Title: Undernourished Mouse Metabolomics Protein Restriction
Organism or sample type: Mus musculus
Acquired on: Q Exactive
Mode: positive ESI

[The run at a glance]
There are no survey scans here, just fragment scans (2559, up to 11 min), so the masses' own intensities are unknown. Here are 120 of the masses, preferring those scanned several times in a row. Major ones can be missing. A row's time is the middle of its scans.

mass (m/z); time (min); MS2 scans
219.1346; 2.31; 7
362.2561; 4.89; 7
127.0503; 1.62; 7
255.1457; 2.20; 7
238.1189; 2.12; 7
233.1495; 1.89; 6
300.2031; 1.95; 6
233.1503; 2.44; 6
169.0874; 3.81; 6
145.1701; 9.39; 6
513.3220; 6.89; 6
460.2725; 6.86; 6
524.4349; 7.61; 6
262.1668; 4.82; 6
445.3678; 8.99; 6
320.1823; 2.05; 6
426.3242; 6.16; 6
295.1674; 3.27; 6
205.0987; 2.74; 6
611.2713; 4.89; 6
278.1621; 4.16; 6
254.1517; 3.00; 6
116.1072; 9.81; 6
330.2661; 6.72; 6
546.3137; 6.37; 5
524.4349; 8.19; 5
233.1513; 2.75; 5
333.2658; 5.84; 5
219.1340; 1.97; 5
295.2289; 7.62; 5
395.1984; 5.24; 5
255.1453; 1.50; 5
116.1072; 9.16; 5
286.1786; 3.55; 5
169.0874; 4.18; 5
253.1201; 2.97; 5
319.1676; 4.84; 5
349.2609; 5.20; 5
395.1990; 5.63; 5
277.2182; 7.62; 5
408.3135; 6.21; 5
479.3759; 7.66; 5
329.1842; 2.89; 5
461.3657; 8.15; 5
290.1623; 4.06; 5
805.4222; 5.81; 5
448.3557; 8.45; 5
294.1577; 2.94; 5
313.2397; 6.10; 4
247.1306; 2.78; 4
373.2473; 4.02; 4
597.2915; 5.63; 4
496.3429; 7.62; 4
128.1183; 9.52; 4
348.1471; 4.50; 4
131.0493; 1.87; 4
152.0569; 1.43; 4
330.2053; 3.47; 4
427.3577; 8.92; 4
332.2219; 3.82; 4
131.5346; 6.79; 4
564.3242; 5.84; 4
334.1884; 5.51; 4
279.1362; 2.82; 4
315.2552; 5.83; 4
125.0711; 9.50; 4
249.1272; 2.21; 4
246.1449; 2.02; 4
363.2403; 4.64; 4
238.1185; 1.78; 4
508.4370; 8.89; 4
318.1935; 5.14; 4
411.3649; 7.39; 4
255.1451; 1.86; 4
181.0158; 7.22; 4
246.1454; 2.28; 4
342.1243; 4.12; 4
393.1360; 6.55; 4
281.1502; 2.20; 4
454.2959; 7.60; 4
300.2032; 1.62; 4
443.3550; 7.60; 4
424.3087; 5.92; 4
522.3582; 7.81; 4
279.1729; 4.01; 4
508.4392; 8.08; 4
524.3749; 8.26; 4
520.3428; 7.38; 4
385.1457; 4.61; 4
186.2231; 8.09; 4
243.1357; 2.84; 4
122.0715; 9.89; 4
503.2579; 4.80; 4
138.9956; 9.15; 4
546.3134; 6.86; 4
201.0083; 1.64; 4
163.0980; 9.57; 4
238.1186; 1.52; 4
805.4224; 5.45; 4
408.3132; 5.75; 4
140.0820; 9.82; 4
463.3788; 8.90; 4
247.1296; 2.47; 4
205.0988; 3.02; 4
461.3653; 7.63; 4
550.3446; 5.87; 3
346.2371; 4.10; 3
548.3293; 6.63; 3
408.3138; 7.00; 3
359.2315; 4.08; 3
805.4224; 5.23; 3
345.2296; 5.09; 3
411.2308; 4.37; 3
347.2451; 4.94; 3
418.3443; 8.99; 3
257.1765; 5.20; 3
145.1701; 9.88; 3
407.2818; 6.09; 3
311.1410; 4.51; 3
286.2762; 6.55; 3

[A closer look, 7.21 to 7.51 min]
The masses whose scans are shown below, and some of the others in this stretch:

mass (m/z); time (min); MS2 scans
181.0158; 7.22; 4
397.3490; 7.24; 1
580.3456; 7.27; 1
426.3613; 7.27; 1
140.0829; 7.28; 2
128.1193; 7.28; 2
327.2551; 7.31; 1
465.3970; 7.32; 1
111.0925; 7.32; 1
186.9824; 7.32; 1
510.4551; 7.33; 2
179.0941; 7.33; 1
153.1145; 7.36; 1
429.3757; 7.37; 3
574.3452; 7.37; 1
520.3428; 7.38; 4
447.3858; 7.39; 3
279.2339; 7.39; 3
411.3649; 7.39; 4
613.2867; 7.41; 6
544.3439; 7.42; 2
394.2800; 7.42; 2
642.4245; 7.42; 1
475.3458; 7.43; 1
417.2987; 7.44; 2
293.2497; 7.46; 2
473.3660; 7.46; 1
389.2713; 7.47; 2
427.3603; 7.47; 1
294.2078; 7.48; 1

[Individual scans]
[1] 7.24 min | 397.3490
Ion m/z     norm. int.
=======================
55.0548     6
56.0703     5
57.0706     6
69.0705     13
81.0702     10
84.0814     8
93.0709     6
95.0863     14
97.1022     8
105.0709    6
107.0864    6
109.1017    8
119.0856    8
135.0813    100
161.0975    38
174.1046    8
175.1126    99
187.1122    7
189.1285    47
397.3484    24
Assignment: Ion formula C28H45O+; adduct and structure open. Estimated probability 0.94.
Annotated peaks: 55.0548 = C4H7+ | 57.0706 = C4H9+ | 69.0705 = C5H9+ | 81.0702 = C6H9+ | 93.0709 = C7H9+ | 95.0863 = C7H11+ | 97.1022 = C7H13+ | 105.0709 = C8H9+ | 107.0864 = C8H11+ | 109.1017 = C8H13+ | 119.0856 = C9H11+ | 135.0813 = C9H11O+ | 161.0975 = C11H13O+ | 175.1126 = C12H15O+ | 187.1122 = C13H15O+ | 189.1285 = C13H17O+ | 397.3484 = C28H45O+ (precursor)

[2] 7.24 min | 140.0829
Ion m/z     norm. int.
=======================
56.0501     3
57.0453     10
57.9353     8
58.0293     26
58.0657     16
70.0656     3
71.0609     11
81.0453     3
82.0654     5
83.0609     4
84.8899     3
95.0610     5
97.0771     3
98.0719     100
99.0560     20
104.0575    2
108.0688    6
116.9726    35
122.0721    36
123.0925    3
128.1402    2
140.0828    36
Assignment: C6H10N3O+; most likely C6H9N3O as [M+H]+. No structure assigned. Estimated probability 0.84.
Annotated peaks: 57.0453 = C2H5N2+ loss of C4H5NO | 58.0293 = C2H4NO+ loss of C4H6N2 | 58.0657 = C3H8N+ loss of C3H2N2O | 71.0609 = C3H7N2+ loss of C3H3NO | 82.0654 = C5H8N+ loss of CH2N2O | 95.0610 = C5H7N2+ loss of CH3NO | 98.0719 = C4H8N3+ loss of C2H2O | 99.0560 = C4H7N2O+ loss of C2H3N | 122.0721 = C6H8N3+ loss of H2O | 140.0828 = C6H10N3O+ (precursor)

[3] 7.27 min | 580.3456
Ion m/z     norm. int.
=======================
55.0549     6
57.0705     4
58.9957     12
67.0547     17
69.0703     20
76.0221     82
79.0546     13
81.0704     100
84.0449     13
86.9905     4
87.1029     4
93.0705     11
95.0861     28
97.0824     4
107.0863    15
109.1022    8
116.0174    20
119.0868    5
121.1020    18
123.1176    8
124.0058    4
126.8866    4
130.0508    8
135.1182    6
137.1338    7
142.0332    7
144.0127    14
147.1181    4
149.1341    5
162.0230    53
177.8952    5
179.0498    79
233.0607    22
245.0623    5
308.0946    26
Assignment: Best ion formula, uncertain: C30H50N3O6S+. Estimated probability 0.89. Class: Carboxylic acids and derivatives.
Annotated peaks: 55.0549 = C4H7+ | 58.9957 = C2H3S+ | 67.0547 = C5H7+ | 69.0703 = C5H9+ | 76.0221 = C2H6NS+ | 79.0546 = C6H7+ | 81.0704 = C6H9+ | 84.0449 = C4H6NO+ | 86.9905 = C3H3OS+ | 93.0705 = C7H9+ | 95.0861 = C7H11+ | 107.0863 = C8H11+ | 109.1022 = C8H13+ | 116.0174 = C4H6NOS+ | 119.0868 = C9H11+ | 121.1020 = C9H13+ | 123.1176 = C9H15+ | 130.0508 = C5H8NO3+ | 135.1182 = C10H15+ | 137.1338 = C10H17+ | 142.0332 = C6H8NOS+ | 144.0127 = C5H6NO2S+ | 147.1181 = C11H15+ | 149.1341 = C11H17+ | 162.0230 = C5H8NO3S+ | 245.0623 = C17H9O2+

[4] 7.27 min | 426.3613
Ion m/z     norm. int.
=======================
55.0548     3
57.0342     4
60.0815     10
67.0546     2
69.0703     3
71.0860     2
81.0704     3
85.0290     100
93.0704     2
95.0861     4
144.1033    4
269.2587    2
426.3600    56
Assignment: Ion formula C25H48NO4+; adduct and structure open. Estimated probability 1.00. Class: Fatty Acyls.
Annotated peaks: 60.0815 = C3H10N+ | 85.0290 = C4H5O2+ | 95.0861 = C7H11+ | 144.1033 = C7H14NO2+ | 426.3600 = C25H48NO4+ (precursor)

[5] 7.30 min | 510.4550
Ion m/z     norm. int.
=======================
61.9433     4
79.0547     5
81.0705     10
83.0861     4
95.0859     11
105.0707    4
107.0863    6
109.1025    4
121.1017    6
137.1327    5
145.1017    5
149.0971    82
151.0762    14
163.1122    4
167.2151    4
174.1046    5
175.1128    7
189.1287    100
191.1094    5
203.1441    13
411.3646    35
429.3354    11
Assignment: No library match. Tentative formulas, best first: C31H60NO4+ 0.85. If C31H60NO4+: assigned product ions: 411.3646 C29H47O+, 203.1441 C14H19O+, 189.1287 C13H17O+, 175.1128 C12H15O+, 163.1122 C11H15O+, 151.0762 C9H11O2+, 149.0971 C10H13O+, 145.1017 C11H13+, 137.1327 C10H17+, 121.1017 C9H13+, 107.0863 C8H11+, 105.0707 C8H9+, 95.0859 C7H11+, 83.0861 C6H11+, 81.0705 C6H9+, 79.0547 C6H7+.

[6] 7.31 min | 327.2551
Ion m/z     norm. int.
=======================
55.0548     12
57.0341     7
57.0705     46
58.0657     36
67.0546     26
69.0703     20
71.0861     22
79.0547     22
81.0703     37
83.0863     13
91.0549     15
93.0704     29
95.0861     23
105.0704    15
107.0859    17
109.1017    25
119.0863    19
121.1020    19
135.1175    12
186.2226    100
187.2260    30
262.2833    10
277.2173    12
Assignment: C19H35O4+; most likely C19H34O4 as [M+H]+. No structure assigned. Estimated probability 0.87.
Annotated peaks: 55.0548 = C4H7+ | 57.0341 = C3H5O+ | 57.0705 = C4H9+ | 67.0546 = C5H7+ | 69.0703 = C5H9+ | 71.0861 = C5H11+ | 79.0547 = C6H7+ | 81.0703 = C6H9+ | 83.0863 = C6H11+ | 91.0549 = C7H7+ | 93.0704 = C7H9+ | 95.0861 = C7H11+ | 105.0704 = C8H9+ | 107.0859 = C8H11+ | 109.1017 = C8H13+ | 119.0863 = C9H11+ | 121.1020 = C9H13+ | 135.1175 = C10H15+ | 277.2173 = C18H29O2+

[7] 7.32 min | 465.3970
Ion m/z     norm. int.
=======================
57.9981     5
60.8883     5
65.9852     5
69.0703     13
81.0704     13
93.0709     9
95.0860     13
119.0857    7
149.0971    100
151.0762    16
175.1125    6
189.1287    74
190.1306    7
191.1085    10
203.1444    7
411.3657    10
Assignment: Best ion formula, uncertain: C29H53O4+. Estimated probability 0.77.
Annotated peaks: 69.0703 = C5H9+ | 81.0704 = C6H9+ | 93.0709 = C7H9+ | 95.0860 = C7H11+ | 119.0857 = C9H11+ | 149.0971 = C10H13O+ | 151.0762 = C9H11O2+ | 175.1125 = C12H15O+ | 189.1287 = C13H17O+ | 191.1085 = C12H15O2+ | 203.1444 = C14H19O+ | 411.3657 = C29H47O+ loss of 3 H2O

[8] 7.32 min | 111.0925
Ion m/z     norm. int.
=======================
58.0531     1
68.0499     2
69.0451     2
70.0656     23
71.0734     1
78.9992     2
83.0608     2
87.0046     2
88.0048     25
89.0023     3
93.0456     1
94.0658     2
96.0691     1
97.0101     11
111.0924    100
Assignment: Ion formula C6H11N2+; adduct and structure open.

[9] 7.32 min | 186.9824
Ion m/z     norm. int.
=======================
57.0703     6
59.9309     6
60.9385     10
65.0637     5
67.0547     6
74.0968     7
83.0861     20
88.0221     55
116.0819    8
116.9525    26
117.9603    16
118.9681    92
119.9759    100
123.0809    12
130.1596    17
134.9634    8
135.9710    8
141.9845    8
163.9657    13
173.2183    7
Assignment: Likely inorganic or metal-containing ion. Estimated probability 0.80.

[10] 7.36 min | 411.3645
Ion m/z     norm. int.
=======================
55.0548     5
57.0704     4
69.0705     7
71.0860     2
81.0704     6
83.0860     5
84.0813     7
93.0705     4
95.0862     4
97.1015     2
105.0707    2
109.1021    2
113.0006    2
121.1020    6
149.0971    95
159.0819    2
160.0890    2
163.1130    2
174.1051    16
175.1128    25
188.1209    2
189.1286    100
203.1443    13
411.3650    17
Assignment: [M+H]+ of C29H46O; a weak lead is CC(C)=CCCC(C)CCCC(C)=CCCC1(C)CCc2cc(C)c(C)c(C)c2O1 or something close to it. Estimated probability 0.51. Class: Prenol lipids.
Annotated peaks: 55.0548 = C4H7+ | 69.0705 = C5H9+ | 81.0704 = C6H9+ | 83.0860 = C6H11+ | 93.0705 = C7H9+ | 121.1020 = C9H13+ | 149.0971 = C10H13O+ | 174.1051 = C12H14O+• | 175.1128 = C12H15O+ | 189.1286 = C13H17O+ | 203.1443 = C14H19O+ | 411.3650 = C29H47O+ (precursor)
Candidates, with the chance of each: CC(C)=CCCC(C)CCCC(C)=CCCC1(C)CCc2cc(C)c(C)c(C)c2O1 as [M+H]+ 9% | CC(C)=CCCC(C)CCCC(C)CCCC1(C)CCc2c(C)c(O)c(C)c(C)c2O1 as [M+H-H2O]+ 6% | CC(C)=CCCC(C)CCCC(C)=CCCC1(C)CCc2c(C)cc(C)c(C)c2O1 as [M+H]+ (in silico) 3% | something else 82%

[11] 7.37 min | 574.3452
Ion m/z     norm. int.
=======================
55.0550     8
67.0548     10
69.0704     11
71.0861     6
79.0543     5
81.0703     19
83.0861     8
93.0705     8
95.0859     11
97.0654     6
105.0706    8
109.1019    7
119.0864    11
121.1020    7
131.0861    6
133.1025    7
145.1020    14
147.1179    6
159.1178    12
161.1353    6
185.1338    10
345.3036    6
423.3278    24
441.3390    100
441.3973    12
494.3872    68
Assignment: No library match. Tentative formulas, best first: C29H54NO6P2+ 0.28. Precursor loses SO3 to 494.3872. Small ions: 159.1178 C12H15+, 147.1179 C11H15+, 145.1020 C11H13+, 133.1025 C10H13+, 131.0861 C10H11+, 121.1020 C9H13+, 119.0864 C9H11+, 109.1019 C8H13+, 105.0706 C8H9+, 95.0859 C7H11+, 93.0705 C7H9+, 83.0861 C6H11+, 81.0703 C6H9+, 79.0543 C6H7+, 71.0861 C5H11+, 69.0704 C5H9+, 67.0548 C5H7+, 55.0550 C4H7+.

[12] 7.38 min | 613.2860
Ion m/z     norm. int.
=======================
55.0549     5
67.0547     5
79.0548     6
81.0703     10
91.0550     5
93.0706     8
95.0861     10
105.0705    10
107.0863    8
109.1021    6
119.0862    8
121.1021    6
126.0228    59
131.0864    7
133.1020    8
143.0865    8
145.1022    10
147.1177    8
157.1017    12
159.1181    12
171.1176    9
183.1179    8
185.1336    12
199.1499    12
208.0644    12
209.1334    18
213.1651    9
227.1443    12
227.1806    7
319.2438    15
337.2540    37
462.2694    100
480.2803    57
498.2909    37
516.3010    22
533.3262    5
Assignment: [M+NH4]+ of C26H45NO10S2; a weak lead is 3-Sulfocholyltaurine, CC(CCC(=O)NCCS(=O)(=O)O)C1CCC2C3C(O)CC4CC(OS(=O)(=O)O)CCC4(C)C3CC(O)C12C or something close to it. Estimated probability 0.52. Class: Steroids and steroid derivatives.
Annotated peaks: 55.0549 = C4H7+ | 67.0547 = C5H7+ | 79.0548 = C6H7+ | 81.0703 = C6H9+ | 91.0550 = C7H7+ | 93.0706 = C7H9+ | 95.0861 = C7H11+ | 105.0705 = C8H9+ | 107.0863 = C8H11+ | 109.1021 = C8H13+ | 119.0862 = C9H11+ | 121.1021 = C9H13+ | 126.0228 = C2H8NO3S+ | 131.0864 = C10H11+ | 133.1020 = C10H13+ | 143.0865 = C11H11+ | 145.1022 = C11H13+ | 147.1177 = C11H15+ | 157.1017 = C12H13+ | 159.1181 = C12H15+ | 171.1176 = C13H15+ | 183.1179 = C14H15+ | 185.1336 = C14H17+ | 199.1499 = C15H19+ | 213.1651 = C16H21+ | 227.1443 = C16H19O+ | 227.1806 = C17H23+ | 516.3010 = C26H46NO7S+ loss of H3NO3S | 533.3262 = C26H49N2O7S+ loss of SO3
Candidates for C26H45NO10S2 [M+NH4]+, with the chance of each: 3-Sulfocholyltaurine, CC(CCC(=O)NCCS(=O)(=O)O)C1CCC2C3C(O)CC4CC(OS(=O)(=O)O)CCC4(C)C3CC(O)C12C 26% | CC(CCC(=O)NCCS(=O)(=O)O)C1CCC2C3C(OS(=O)(=O)O)CC4CC(O)CCC4(C)C3CC(O)C12C 16% | something else 58%

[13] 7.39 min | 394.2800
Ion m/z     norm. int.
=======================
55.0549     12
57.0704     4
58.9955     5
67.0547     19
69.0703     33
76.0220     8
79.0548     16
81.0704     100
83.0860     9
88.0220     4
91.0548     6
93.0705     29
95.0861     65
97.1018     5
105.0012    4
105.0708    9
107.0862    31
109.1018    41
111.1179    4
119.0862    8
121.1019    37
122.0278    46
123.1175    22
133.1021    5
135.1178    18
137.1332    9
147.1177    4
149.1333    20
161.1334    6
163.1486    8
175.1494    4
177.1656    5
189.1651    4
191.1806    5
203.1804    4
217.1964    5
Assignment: [M+H]+ of C23H39NO2S; best candidate, uncertain: S-geranylgeranyl-cysteine, CC(C)=CCCC(C)=CCCC(C)=CCCC(C)=CCSCC(N)C(=O)O. Estimated probability 0.59. Class: Prenol lipids.
Annotated peaks: 55.0549 = C4H7+ | 57.0704 = C4H9+ | 58.9955 = C2H3S+ | 67.0547 = C5H7+ | 69.0703 = C5H9+ | 76.0220 = C2H6NS+ | 79.0548 = C6H7+ | 81.0704 = C6H9+ | 83.0860 = C6H11+ | 91.0548 = C7H7+ | 93.0705 = C7H9+ | 95.0861 = C7H11+ | 97.1018 = C7H13+ | 105.0708 = C8H9+ | 107.0862 = C8H11+ | 109.1018 = C8H13+ | 119.0862 = C9H11+ | 121.1019 = C9H13+ | 122.0278 = C3H8NO2S+ | 123.1175 = C9H15+ | 133.1021 = C10H13+ | 135.1178 = C10H15+ | 137.1332 = C10H17+ | 147.1177 = C11H15+ | 149.1333 = C11H17+ | 161.1334 = C12H17+ | 163.1486 = C12H19+ | 177.1656 = C13H21+ | 191.1806 = C14H23+ | 217.1964 = C16H25+
Candidates for C23H39NO2S [M+H]+, with the chance of each: S-geranylgeranyl-cysteine, CC(C)=CCCC(C)=CCCC(C)=CCCC(C)=CCSCC(N)C(=O)O 59% | CC(C)=CCCC(C)=CCC(C=C(C)CCC=C(C)C)SCC(N)C(=O)O 6% | CC(C)=CCCC(C)=CCCC(C)=CCCC(C)=CCNC(CS)C(=O)O 5% | CC(C)=CCCC(C)=CCCC(C)=CCCC(C)=CCOC(=O)C(N)CS 3% | something else 27%

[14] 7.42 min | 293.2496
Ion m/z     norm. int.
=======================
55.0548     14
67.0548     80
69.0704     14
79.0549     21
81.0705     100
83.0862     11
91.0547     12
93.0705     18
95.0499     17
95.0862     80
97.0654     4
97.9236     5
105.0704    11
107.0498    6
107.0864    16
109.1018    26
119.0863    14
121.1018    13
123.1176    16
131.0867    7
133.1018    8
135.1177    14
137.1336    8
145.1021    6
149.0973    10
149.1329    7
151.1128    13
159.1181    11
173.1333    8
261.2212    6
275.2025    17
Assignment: A weak lead: FA 18:3 methyl ester, C19H32O2, [M+H]+. Estimated probability 0.83.
Annotated peaks: 55.0548 = C4H7+ | 67.0548 = C5H7+ | 69.0704 = C5H9+ | 79.0549 = C6H7+ | 81.0705 = C6H9+ | 83.0862 = C6H11+ | 91.0547 = C7H7+ | 93.0705 = C7H9+ | 95.0499 = C6H7O+ | 95.0862 = C7H11+ | 97.0654 = C6H9O+ | 105.0704 = C8H9+ | 107.0498 = C7H7O+ | 107.0864 = C8H11+ | 109.1018 = C8H13+ | 119.0863 = C9H11+ | 121.1018 = C9H13+ | 123.1176 = C9H15+ | 131.0867 = C10H11+ | 133.1018 = C10H13+ | 135.1177 = C10H15+ | 137.1336 = C10H17+ | 145.1021 = C11H13+ | 149.0973 = C10H13O+ | 149.1329 = C11H17+ | 151.1128 = C10H15O+ | 159.1181 = C12H15+

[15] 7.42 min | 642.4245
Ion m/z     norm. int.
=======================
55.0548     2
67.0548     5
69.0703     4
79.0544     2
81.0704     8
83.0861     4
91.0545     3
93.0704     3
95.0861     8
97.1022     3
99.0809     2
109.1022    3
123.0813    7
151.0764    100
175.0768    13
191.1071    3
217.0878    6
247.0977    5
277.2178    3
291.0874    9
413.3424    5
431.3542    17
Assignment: C34H60NO10+; most likely C34H56O10 as [M+NH4]+. No structure assigned. Estimated probability 0.93. Class: Prenol lipids.
Annotated peaks: 67.0548 = C5H7+ | 81.0704 = C6H9+ | 95.0861 = C7H11+ | 123.0813 = C8H11O+ | 151.0764 = C9H11O2+ | 175.0768 = C11H11O2+ | 217.0878 = C13H13O3+ | 247.0977 = C14H15O4+ | 291.0874 = C15H15O6+ | 413.3424 = C28H45O2+ | 431.3542 = C28H47O3+

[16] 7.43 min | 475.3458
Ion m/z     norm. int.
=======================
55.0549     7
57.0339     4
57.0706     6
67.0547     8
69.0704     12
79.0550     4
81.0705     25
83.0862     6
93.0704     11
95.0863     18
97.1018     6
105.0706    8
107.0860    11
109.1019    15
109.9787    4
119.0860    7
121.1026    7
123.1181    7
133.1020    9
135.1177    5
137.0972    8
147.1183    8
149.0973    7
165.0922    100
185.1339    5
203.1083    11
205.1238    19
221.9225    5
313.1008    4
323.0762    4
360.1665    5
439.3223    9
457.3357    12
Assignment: Ion formula C29H47O5+; adduct and structure open. Estimated probability 0.99. Class: Prenol lipids.
Annotated peaks: 55.0549 = C4H7+ | 57.0706 = C4H9+ | 67.0547 = C5H7+ | 69.0704 = C5H9+ | 79.0550 = C6H7+ | 81.0705 = C6H9+ | 83.0862 = C6H11+ | 93.0704 = C7H9+ | 95.0863 = C7H11+ | 97.1018 = C7H13+ | 105.0706 = C8H9+ | 107.0860 = C8H11+ | 109.1019 = C8H13+ | 119.0860 = C9H11+ | 121.1026 = C9H13+ | 123.1181 = C9H15+ | 133.1020 = C10H13+ | 135.1177 = C10H15+ | 137.0972 = C9H13O+ | 147.1183 = C11H15+ | 149.0973 = C10H13O+ | 165.0922 = C10H13O2+ | 185.1339 = C14H17+ | 203.1083 = C13H15O2+ | 205.1238 = C13H17O2+ | 439.3223 = C29H43O3+ loss of 2 H2O | 457.3357 = C29H45O4+ loss of H2O

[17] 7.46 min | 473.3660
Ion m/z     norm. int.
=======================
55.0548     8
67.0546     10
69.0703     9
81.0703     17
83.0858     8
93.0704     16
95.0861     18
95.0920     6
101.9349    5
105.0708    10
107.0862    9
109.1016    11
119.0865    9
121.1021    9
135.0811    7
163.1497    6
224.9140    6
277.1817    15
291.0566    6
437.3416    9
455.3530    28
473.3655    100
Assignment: Ion formula C30H49O4+; adduct and structure open. Estimated probability 1.00.
Annotated peaks: 55.0548 = C4H7+ | 67.0546 = C5H7+ | 69.0703 = C5H9+ | 81.0703 = C6H9+ | 83.0858 = C6H11+ | 93.0704 = C7H9+ | 95.0861 = C7H11+ | 105.0708 = C8H9+ | 107.0862 = C8H11+ | 109.1016 = C8H13+ | 119.0865 = C9H11+ | 121.1021 = C9H13+ | 135.0811 = C9H11O+ | 163.1497 = C12H19+ | 277.1817 = C17H25O3+ | 437.3416 = C30H45O2+ loss of 2 H2O | 455.3530 = C30H47O3+ loss of H2O | 473.3655 = C30H49O4+ (precursor)

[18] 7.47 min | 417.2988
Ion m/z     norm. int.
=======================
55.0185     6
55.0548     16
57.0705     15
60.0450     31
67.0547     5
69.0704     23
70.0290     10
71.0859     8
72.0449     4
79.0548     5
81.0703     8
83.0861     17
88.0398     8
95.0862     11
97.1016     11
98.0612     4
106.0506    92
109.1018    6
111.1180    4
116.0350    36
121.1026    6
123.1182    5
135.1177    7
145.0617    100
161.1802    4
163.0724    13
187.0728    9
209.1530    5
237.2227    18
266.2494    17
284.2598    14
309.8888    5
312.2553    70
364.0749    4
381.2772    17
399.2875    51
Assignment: C21H41N2O6+; most likely C21H40N2O6 as [M+H]+. No structure assigned. Estimated probability 0.98. Class: Carboxylic acids and derivatives.
Annotated peaks: 55.0185 = C3H3O+ | 55.0548 = C4H7+ | 57.0705 = C4H9+ | 60.0450 = C2H6NO+ | 67.0547 = C5H7+ | 69.0704 = C5H9+ | 70.0290 = C3H4NO+ | 71.0859 = C5H11+ | 72.0449 = C3H6NO+ | 79.0548 = C6H7+ | 81.0703 = C6H9+ | 83.0861 = C6H11+ | 88.0398 = C3H6NO2+ | 95.0862 = C7H11+ | 97.1016 = C7H13+ | 98.0612 = C5H8NO+ | 106.0506 = C3H8NO3+ | 109.1018 = C8H13+ | 111.1180 = C8H15+ | 116.0350 = C4H6NO3+ | 121.1026 = C9H13+ | 123.1182 = C9H15+ | 135.1177 = C10H15+ | 145.0617 = C5H9N2O3+ | 163.0724 = C5H11N2O4+ | 187.0728 = C7H11N2O4+ | 237.2227 = C16H29O+ | 266.2494 = C17H32NO+ | 284.2598 = C17H34NO2+ | 312.2553 = C18H34NO3+ | 381.2772 = C21H37N2O4+ loss of 2 H2O | 399.2875 = C21H39N2O5+ loss of H2O
Candidates for C21H40N2O6 [M+H]+, with the chance of each: CCCCCCCCCCCCCC(O)CC(=O)NCC(=O)NC(CO)C(=O)O (in silico) 15% | CC(C)CCCCCCCCCCC(O)CC(=O)NCC(=O)NC(CO)C(=O)O (in silico) 6% | something else 79%

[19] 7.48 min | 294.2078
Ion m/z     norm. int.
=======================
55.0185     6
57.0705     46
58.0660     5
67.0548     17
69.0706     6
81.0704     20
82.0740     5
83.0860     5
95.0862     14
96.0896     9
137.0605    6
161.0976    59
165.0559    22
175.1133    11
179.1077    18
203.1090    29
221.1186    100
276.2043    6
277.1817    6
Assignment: Ion formula C17H28NO3+; adduct and structure open. Estimated probability 1.00.
Annotated peaks: 55.0185 = C3H3O+ | 57.0705 = C4H9+ | 58.0660 = C3H8N+ | 67.0548 = C5H7+ | 69.0706 = C5H9+ | 81.0704 = C6H9+ | 83.0860 = C6H11+ | 95.0862 = C7H11+ | 137.0605 = C8H9O2+ | 161.0976 = C11H13O+ | 165.0559 = C9H9O3+ | 175.1133 = C12H15O+ | 179.1077 = C11H15O2+ | 221.1186 = C13H17O3+ loss of C4H11N | 277.1817 = C17H25O3+ loss of NH3

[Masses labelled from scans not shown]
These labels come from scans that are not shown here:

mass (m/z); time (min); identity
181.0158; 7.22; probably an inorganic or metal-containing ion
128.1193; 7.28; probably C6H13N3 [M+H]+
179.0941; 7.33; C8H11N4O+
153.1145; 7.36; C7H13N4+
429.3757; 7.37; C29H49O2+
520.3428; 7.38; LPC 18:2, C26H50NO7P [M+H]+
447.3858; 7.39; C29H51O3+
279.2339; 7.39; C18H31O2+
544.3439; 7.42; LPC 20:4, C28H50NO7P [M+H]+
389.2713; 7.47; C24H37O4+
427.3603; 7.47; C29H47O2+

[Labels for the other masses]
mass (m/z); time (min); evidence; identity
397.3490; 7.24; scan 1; C28H45O+
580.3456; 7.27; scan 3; tentatively C30H50N3O6S+
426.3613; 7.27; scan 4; C25H48NO4+
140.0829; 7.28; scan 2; probably C6H9N3O [M+H]+
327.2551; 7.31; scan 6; probably C19H34O4 [M+H]+
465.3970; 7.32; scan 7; tentatively C29H53O4+
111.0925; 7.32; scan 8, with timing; probably [M+H-NH3]+ of the molecule that gives 128.1193 (C6H13N3)
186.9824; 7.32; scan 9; probably an inorganic or metal-containing ion
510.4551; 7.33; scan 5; no label
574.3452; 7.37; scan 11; no label
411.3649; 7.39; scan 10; tentatively CC(C)=CCCC(C)CCCC(C)=CCCC1(C)CCc2cc(C)c(C)c(C)c2O1 or an isomer, C29H46O [M+H]+
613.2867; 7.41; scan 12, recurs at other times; tentatively 3-Sulfocholyltaurine or an isomer, C26H45NO10S2 [M+NH4]+ (perhaps background, or a peak's tail)
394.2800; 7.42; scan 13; tentatively S-geranylgeranyl-cysteine, C23H39NO2S [M+H]+
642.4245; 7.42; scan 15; probably C34H56O10 [M+NH4]+
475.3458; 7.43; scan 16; C29H47O5+
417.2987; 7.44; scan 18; probably C21H40N2O6 [M+H]+
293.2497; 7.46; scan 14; tentatively FA 18:3 methyl ester, C19H32O2 [M+H]+
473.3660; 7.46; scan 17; C30H49O4+
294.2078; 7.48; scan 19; C17H28NO3+

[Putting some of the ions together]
- At 7.28 min, 2 masses probably come from one molecule, C6H13N3: 128.1193 [M+H]+ and 111.0925 [M+H-NH3]+.